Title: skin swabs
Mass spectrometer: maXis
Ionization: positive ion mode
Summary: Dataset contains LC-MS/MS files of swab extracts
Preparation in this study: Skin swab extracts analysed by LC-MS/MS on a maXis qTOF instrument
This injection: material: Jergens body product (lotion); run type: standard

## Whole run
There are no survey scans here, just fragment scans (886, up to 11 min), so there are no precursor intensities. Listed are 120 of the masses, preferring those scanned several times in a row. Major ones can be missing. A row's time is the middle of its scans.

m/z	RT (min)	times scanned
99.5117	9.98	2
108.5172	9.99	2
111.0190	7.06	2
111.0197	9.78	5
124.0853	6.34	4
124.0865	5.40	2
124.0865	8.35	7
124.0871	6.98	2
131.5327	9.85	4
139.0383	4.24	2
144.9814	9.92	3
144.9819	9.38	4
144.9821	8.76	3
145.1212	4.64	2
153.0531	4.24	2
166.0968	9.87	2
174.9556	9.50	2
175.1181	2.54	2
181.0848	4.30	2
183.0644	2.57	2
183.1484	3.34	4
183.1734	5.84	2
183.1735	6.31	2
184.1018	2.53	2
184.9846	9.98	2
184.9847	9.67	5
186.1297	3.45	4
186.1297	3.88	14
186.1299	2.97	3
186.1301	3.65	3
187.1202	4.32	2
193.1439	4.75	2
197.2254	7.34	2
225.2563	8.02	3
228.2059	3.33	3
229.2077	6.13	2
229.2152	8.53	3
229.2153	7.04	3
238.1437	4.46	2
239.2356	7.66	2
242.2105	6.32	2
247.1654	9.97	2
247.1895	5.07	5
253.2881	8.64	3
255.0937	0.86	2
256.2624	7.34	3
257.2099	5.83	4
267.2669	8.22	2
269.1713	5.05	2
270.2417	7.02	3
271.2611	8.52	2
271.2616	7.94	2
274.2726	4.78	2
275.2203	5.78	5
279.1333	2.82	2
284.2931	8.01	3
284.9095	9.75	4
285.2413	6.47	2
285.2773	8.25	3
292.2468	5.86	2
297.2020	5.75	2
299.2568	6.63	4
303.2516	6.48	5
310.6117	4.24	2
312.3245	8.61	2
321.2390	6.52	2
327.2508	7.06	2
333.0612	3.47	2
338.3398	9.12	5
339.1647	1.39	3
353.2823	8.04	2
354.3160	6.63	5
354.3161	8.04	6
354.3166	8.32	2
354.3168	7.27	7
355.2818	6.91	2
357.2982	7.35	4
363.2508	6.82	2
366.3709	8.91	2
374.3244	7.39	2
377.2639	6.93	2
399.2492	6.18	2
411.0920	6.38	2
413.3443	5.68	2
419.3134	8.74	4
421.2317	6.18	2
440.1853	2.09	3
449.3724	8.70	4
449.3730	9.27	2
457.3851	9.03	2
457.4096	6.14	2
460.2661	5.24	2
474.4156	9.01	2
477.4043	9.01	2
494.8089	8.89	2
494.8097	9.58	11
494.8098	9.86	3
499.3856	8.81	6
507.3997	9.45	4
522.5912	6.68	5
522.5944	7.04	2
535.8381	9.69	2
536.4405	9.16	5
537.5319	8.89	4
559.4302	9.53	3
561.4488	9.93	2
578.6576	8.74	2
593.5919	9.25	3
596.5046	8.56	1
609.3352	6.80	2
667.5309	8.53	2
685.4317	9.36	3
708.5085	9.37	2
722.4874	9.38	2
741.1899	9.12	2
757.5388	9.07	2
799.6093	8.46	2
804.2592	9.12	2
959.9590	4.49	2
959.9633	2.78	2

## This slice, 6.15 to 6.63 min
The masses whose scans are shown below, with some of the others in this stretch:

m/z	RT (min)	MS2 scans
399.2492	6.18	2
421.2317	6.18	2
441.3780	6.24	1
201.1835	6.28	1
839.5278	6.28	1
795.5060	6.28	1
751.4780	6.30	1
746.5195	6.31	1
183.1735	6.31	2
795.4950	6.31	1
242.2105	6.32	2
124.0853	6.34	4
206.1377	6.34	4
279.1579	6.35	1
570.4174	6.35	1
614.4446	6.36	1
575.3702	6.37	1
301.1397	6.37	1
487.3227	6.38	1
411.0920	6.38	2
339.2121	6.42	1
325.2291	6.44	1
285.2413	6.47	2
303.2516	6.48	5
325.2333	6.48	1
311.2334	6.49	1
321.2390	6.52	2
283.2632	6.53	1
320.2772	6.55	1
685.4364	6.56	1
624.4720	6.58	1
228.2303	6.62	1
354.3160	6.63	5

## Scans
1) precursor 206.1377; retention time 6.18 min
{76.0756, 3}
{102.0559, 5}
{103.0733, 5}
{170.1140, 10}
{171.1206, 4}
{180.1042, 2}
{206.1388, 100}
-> Composition C9H20NO4+; not identified further. This scan alone may not settle the call.

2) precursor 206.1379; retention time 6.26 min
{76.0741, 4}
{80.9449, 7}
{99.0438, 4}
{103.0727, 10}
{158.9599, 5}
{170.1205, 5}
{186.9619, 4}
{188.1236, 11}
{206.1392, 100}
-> Best ion formula, uncertain: C9H20NO4+.

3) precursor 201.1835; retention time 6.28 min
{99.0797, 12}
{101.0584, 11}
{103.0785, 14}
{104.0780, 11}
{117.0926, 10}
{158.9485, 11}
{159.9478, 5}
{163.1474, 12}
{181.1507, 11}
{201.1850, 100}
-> Best ion formula, uncertain: C12H25O2+.

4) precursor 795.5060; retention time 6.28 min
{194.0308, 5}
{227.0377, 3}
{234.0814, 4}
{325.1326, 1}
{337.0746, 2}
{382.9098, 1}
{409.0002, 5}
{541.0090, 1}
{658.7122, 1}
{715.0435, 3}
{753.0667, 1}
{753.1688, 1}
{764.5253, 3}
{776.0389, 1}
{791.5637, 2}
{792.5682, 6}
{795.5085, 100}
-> Composition C38H76NaO15+; not identified further. This ion alone may not settle the call.

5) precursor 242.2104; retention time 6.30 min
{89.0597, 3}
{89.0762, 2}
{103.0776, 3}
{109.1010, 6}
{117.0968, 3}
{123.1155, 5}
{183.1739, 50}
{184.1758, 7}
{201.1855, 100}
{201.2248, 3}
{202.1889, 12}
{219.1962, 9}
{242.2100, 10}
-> Best ion formula, uncertain: C14H28NO2+.
Peak assignments: 242.2100 precursor; 201.1855 C12H25O2+ (loss of C2H3N); 183.1739 C12H23O+ (loss of C2H5NO); 123.1155 C9H15+; 109.1010 C8H13+

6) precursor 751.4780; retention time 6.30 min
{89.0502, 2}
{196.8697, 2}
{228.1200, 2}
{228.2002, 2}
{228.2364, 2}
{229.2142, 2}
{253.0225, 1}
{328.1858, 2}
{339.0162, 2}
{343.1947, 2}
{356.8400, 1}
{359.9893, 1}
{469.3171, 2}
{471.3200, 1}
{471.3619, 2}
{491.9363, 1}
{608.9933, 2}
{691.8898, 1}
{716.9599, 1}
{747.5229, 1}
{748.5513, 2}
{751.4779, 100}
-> Composition C36H72NaO14+; not identified further. This ion alone may not settle the call.

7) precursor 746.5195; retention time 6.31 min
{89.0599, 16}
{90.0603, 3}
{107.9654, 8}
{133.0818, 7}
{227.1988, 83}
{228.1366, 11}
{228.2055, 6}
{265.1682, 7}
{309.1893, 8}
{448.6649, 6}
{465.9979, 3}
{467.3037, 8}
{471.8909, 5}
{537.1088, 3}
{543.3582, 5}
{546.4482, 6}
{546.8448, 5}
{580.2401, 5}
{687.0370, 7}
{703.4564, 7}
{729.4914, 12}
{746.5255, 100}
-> [M+NH4]+ of C36H72O14; a weak lead is CCCCCCCCCCCC(=O)OCCOCCOCCOCCOCCOCCOCCOCCOCCOCCOCCOCCO or something close to it. Likely class: Fatty Acyls. This scan alone may not settle the call.
Peak assignments: 746.5255 precursor; 729.4914 C36H73O14+ (loss of NH3); 309.1893 C14H29O7+; 228.1366 C15H18NO+; 227.1988 C14H27O2+; 89.0599 C4H9O2+

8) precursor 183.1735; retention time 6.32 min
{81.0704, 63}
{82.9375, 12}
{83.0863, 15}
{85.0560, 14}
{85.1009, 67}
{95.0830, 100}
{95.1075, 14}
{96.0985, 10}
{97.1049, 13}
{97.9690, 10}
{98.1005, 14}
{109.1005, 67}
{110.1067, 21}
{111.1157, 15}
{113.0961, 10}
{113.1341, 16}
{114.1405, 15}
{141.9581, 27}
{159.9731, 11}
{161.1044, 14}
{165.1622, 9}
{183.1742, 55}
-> C12H23O+; most likely C12H22O as [M+H]+. No structure assigned.
Peak assignments: 183.1742 precursor; 165.1622 C12H21+ (loss of H2O); 113.1341 C8H17+ (loss of C4H6O); 113.0961 C7H13O+ (loss of C5H10); 111.1157 C8H15+ (loss of C4H8O); 109.1005 C8H13+ (loss of C4H10O); 85.1009 C6H13+ (loss of C6H10O); 83.0863 C6H11+; 81.0704 C6H9+
Chance of each structure for C12H22O [M+H]+: Geosmin, CC1CCCC2(C)CCCCC12O: 0.36; 2,6,6-trimethyl-1-oxaspiro[4.5]decane, CC1CCC2(CCCCC2(C)C)O1: 0.04; 8,8a-dimethyl-2,3,4,4a,5,6,7,8-octahydro-1H-naphthalen-2-ol, CC1CCCC2CCC(O)CC12C: 0.04; other: 0.56

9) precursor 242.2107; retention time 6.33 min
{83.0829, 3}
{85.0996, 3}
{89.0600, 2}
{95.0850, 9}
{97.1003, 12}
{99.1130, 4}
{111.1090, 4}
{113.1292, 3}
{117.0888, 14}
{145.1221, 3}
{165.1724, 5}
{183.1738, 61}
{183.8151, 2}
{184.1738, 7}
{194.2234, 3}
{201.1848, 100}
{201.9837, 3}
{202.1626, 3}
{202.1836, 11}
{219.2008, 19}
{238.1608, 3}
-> Best ion formula, uncertain: C14H28NO2+.
Peak assignments: 201.1848 C12H25O2+ (loss of C2H3N); 183.1738 C12H23O+ (loss of C2H5NO); 97.1003 C7H13+; 95.0850 C7H11+

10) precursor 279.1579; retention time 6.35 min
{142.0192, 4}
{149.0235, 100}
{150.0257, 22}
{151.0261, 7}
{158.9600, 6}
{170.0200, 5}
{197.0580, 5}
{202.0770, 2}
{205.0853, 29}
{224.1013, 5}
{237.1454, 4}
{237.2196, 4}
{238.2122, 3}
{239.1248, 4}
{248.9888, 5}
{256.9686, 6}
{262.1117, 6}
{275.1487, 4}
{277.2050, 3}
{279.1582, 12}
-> C16H23O4+; most likely C16H22O4 as [M+H]+. No structure assigned. This scan alone may not settle the call.
Peak assignments: 279.1582 precursor; 239.1248 C13H19O4+ (loss of C3H4); 205.0853 C12H13O3+ (loss of C4H10O); 149.0235 C8H5O3+

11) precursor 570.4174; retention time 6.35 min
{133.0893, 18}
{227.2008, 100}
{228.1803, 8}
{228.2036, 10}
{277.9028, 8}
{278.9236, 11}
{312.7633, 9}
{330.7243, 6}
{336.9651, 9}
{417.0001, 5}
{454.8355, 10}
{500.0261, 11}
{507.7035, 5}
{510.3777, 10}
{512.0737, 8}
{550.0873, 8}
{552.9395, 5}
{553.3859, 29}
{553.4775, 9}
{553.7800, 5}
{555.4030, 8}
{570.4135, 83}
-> [M+NH4]+ of C28H56O10; a weak lead is CCCCCCCCCCCC(=O)OCCOCCOCCOCCOCCOCCOCCOCCO or something close to it. This scan alone may not settle the call.
Peak assignments: 227.2008 C14H27O2+

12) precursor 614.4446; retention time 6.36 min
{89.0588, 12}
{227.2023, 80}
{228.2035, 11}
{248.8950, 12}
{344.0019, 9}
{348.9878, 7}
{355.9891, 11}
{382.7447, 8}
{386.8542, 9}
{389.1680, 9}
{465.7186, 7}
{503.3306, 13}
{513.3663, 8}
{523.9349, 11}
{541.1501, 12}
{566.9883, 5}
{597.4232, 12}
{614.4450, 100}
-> [M+NH4]+ of C30H60O11; a weak lead is CCCCCCCCCCCC(=O)OCCOCCOCCOCCOCCOCCOCCOCCOCCO or something close to it.
Peak assignments: 614.4450 precursor; 597.4232 C30H61O11+ (loss of NH3); 513.3663 C25H53O10+; 227.2023 C14H27O2+; 89.0588 C4H9O2+

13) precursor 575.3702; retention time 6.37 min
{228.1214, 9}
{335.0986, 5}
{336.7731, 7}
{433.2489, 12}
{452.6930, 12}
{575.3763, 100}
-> Appears at about the same time as scan 11, and the two masses fit one molecule, C28H56O10, as [M+NH4]+ there and [M+Na]+ here. The ion is then C28H56NaO10+.

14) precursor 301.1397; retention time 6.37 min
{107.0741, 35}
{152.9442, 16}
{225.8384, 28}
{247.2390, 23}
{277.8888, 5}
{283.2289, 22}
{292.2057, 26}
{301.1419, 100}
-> Appears at about the same time as scan 10, and together they fit one molecule, C16H22O4, as [M+H]+ there and [M+Na]+ here. So this ion is probably C16H22NaO4+.

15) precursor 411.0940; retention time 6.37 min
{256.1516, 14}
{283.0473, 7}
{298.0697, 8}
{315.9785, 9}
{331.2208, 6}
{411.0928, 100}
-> Best ion formula, uncertain: C17H17ClN6NaO3+.

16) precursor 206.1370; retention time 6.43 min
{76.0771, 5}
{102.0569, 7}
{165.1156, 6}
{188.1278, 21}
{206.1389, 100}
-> [M+H]+ of C9H19NO4; a weak lead is Dexpanthenol, CC(C)(CO)C(O)C(=O)NCCCO or something close to it.
Peak assignments: 206.1389 precursor; 188.1278 C9H18NO3+ (loss of H2O); 76.0771 C3H10NO+
Chance of each structure for C9H19NO4 [M+H]+: Dexpanthenol, CC(C)(CO)C(O)C(=O)NCCCO: 0.48; other: 0.52

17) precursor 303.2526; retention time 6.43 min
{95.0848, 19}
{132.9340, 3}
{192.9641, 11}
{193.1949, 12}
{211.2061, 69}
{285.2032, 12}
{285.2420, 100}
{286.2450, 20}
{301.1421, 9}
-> Tentatively the lipid MG 14:0 (C17H34O4, [M+H]+).
Peak assignments: 285.2420 C17H33O3+ (loss of H2O); 211.2061 C14H27O+ (loss of C3H8O3); 193.1949 C14H25+; 95.0848 C7H11+

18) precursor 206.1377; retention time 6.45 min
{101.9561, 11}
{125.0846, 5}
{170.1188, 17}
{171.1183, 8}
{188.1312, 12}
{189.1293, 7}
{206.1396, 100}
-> Composition C9H20NO4+; not identified further. This scan alone may not settle the call.

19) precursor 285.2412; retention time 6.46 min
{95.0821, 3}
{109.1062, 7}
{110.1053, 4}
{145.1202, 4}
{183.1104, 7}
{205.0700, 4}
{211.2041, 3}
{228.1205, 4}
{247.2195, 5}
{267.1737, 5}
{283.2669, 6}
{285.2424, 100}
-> Composition C17H33O3+; not identified further. This ion alone may not settle the call.

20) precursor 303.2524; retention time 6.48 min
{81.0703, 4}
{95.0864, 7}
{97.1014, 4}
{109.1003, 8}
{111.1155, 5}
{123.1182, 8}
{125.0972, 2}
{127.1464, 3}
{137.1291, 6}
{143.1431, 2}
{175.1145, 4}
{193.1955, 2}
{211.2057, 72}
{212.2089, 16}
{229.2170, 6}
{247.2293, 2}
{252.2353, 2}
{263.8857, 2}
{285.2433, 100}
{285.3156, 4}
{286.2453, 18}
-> Tentative: MG 14:0 (C17H34O4, [M+H]+). Branching and the place of the chain on the backbone are not determined. Compound class: monoacylglycerol.
Peak assignments: 285.2433 C17H33O3+ (loss of H2O); 247.2293 C14H31O3+ (loss of C3H4O); 229.2170 C14H29O2+ (loss of C3H6O2); 211.2057 C14H27O+ (loss of C3H8O3); 193.1955 C14H25+; 125.0972 C8H13O+; 123.1182 C9H15+; 111.1155 C8H15+; 109.1003 C8H13+; 97.1014 C7H13+; 95.0864 C7H11+; 81.0703 C6H9+

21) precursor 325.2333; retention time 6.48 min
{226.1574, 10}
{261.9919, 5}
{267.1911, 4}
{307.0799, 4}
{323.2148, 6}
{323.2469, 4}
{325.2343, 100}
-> Appears at about the same time as scan 17, and the two masses fit one molecule, C17H34O4, as [M+H]+ there and [M+Na]+ here. That would make the ion C17H34NaO4+.

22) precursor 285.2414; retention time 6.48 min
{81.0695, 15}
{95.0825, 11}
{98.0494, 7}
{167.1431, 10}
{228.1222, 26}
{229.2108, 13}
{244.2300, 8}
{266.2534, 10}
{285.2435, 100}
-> Composition C17H33O3+; not identified further. This ion alone may not settle the call.

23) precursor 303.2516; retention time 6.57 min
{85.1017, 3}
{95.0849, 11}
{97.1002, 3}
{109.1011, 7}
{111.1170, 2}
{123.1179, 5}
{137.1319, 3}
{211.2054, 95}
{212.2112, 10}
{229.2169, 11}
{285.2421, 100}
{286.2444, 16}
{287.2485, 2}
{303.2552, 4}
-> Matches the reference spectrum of MG 14:0: C17H34O4, ion [M+H]+. Branching and the place of the chain on the backbone are not determined. Belongs to monoacylglycerol.
Peak assignments: 303.2552 precursor; 285.2421 C17H33O3+ (loss of H2O); 229.2169 C14H29O2+ (loss of C3H6O2); 211.2054 C14H27O+ (loss of C3H8O3); 137.1319 C10H17+; 123.1179 C9H15+; 111.1170 C8H15+; 109.1011 C8H13+; 97.1002 C7H13+; 95.0849 C7H11+; 85.1017 C6H13+

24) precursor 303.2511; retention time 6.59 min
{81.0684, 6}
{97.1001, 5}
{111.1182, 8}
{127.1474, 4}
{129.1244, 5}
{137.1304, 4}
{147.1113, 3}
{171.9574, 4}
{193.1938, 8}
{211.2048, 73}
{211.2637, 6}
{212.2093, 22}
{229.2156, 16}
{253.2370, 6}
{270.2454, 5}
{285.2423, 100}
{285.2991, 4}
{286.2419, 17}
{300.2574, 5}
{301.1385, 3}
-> Tentatively the lipid MG 14:0 (C17H34O4, [M+H]+).
Peak assignments: 285.2423 C17H33O3+ (loss of H2O); 229.2156 C14H29O2+ (loss of C3H6O2); 211.2048 C14H27O+ (loss of C3H8O3); 193.1938 C14H25+; 127.1474 C9H19+; 111.1182 C8H15+; 97.1001 C7H13+; 81.0684 C6H9+

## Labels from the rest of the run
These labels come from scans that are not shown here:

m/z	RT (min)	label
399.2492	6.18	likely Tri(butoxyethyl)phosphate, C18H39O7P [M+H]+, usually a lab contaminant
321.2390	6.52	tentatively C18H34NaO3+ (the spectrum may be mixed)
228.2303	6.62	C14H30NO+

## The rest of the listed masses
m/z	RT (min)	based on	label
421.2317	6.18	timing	probably [M+Na]+ of the molecule that gives 399.2492 (likely Tri(butoxyethyl)phosphate), usually a lab contaminant
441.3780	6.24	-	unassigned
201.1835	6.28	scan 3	tentatively C12H25O2+
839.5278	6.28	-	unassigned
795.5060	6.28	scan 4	probably C38H76NaO15+
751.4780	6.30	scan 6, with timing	probably [M+Na]+ of the molecule that gives 746.5195 (C36H72O14), usually a lab contaminant
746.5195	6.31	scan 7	tentatively CCCCCCCCCCCC(=O)OCCOCCOCCOCCOCCOCCOCCOCCOCCOCCOCCOCCO or an isomer, C36H72O14 [M+NH4]+, usually a lab contaminant
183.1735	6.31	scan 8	probably C12H22O [M+H]+
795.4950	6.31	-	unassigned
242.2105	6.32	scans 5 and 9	tentatively C14H28NO2+
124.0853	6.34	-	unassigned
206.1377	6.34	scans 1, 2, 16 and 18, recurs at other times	tentatively Dexpanthenol or an isomer, C9H19NO4 [M+H]+ (perhaps background, or a peak's tail)
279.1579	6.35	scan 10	probably C16H22O4 [M+H]+
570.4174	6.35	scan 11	tentatively CCCCCCCCCCCC(=O)OCCOCCOCCOCCOCCOCCOCCOCCO or an isomer, C28H56O10 [M+NH4]+, usually a lab contaminant
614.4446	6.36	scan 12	tentatively CCCCCCCCCCCC(=O)OCCOCCOCCOCCOCCOCCOCCOCCOCCO or an isomer, C30H60O11 [M+NH4]+, usually a lab contaminant
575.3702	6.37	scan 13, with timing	probably [M+Na]+ of the molecule that gives 570.4174 (tentatively CCCCCCCCCCCC(=O)OCCOCCOCCOCCOCCOCCOCCOCCO or an isomer), usually a lab contaminant
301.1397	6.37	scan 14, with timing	probably [M+Na]+ of the molecule that gives 279.1579 (C16H22O4)
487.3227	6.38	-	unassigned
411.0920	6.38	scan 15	tentatively C17H17ClN6NaO3+
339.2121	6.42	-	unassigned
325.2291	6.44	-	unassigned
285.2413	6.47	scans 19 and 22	probably C17H33O3+
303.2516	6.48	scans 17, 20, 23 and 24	putatively MG 14:0, C17H34O4 [M+H]+
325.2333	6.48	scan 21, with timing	probably [M+Na]+ of the molecule that gives 303.2516 (putatively MG 14:0)
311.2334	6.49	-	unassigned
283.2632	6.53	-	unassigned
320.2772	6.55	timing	probably [M+NH4]+ of the molecule that gives 303.2516 (putatively MG 14:0)
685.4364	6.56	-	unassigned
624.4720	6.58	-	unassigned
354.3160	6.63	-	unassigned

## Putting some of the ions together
- At 6.18 min, 2 masses probably come from one molecule, likely Tri(butoxyethyl)phosphate (C18H39O7P), usually a lab contaminant: 399.2492 [M+H]+ and 421.2317 [M+Na]+.
- At 6.31 min, 2 masses probably come from one molecule, tentatively CCCCCCCCCCCC(=O)OCCOCCOCCOCCOCCOCCOCCOCCOCCOCCOCCOCCO or an isomer (C36H72O14), usually a lab contaminant: 746.5195 [M+NH4]+ and 751.4780 [M+Na]+.
- At 6.35 min, 2 masses probably come from one molecule, C16H22O4: 279.1579 [M+H]+ and 301.1397 [M+Na]+.
- At 6.35 min, 2 masses probably come from one molecule, tentatively CCCCCCCCCCCC(=O)OCCOCCOCCOCCOCCOCCOCCOCCO or an isomer (C28H56O10), usually a lab contaminant: 570.4174 [M+NH4]+ and 575.3702 [M+Na]+.
- At 6.48 min, 3 masses probably come from one molecule, putatively MG 14:0 (C17H34O4): 303.2516 [M+H]+, 325.2333 [M+Na]+ and 320.2772 [M+NH4]+.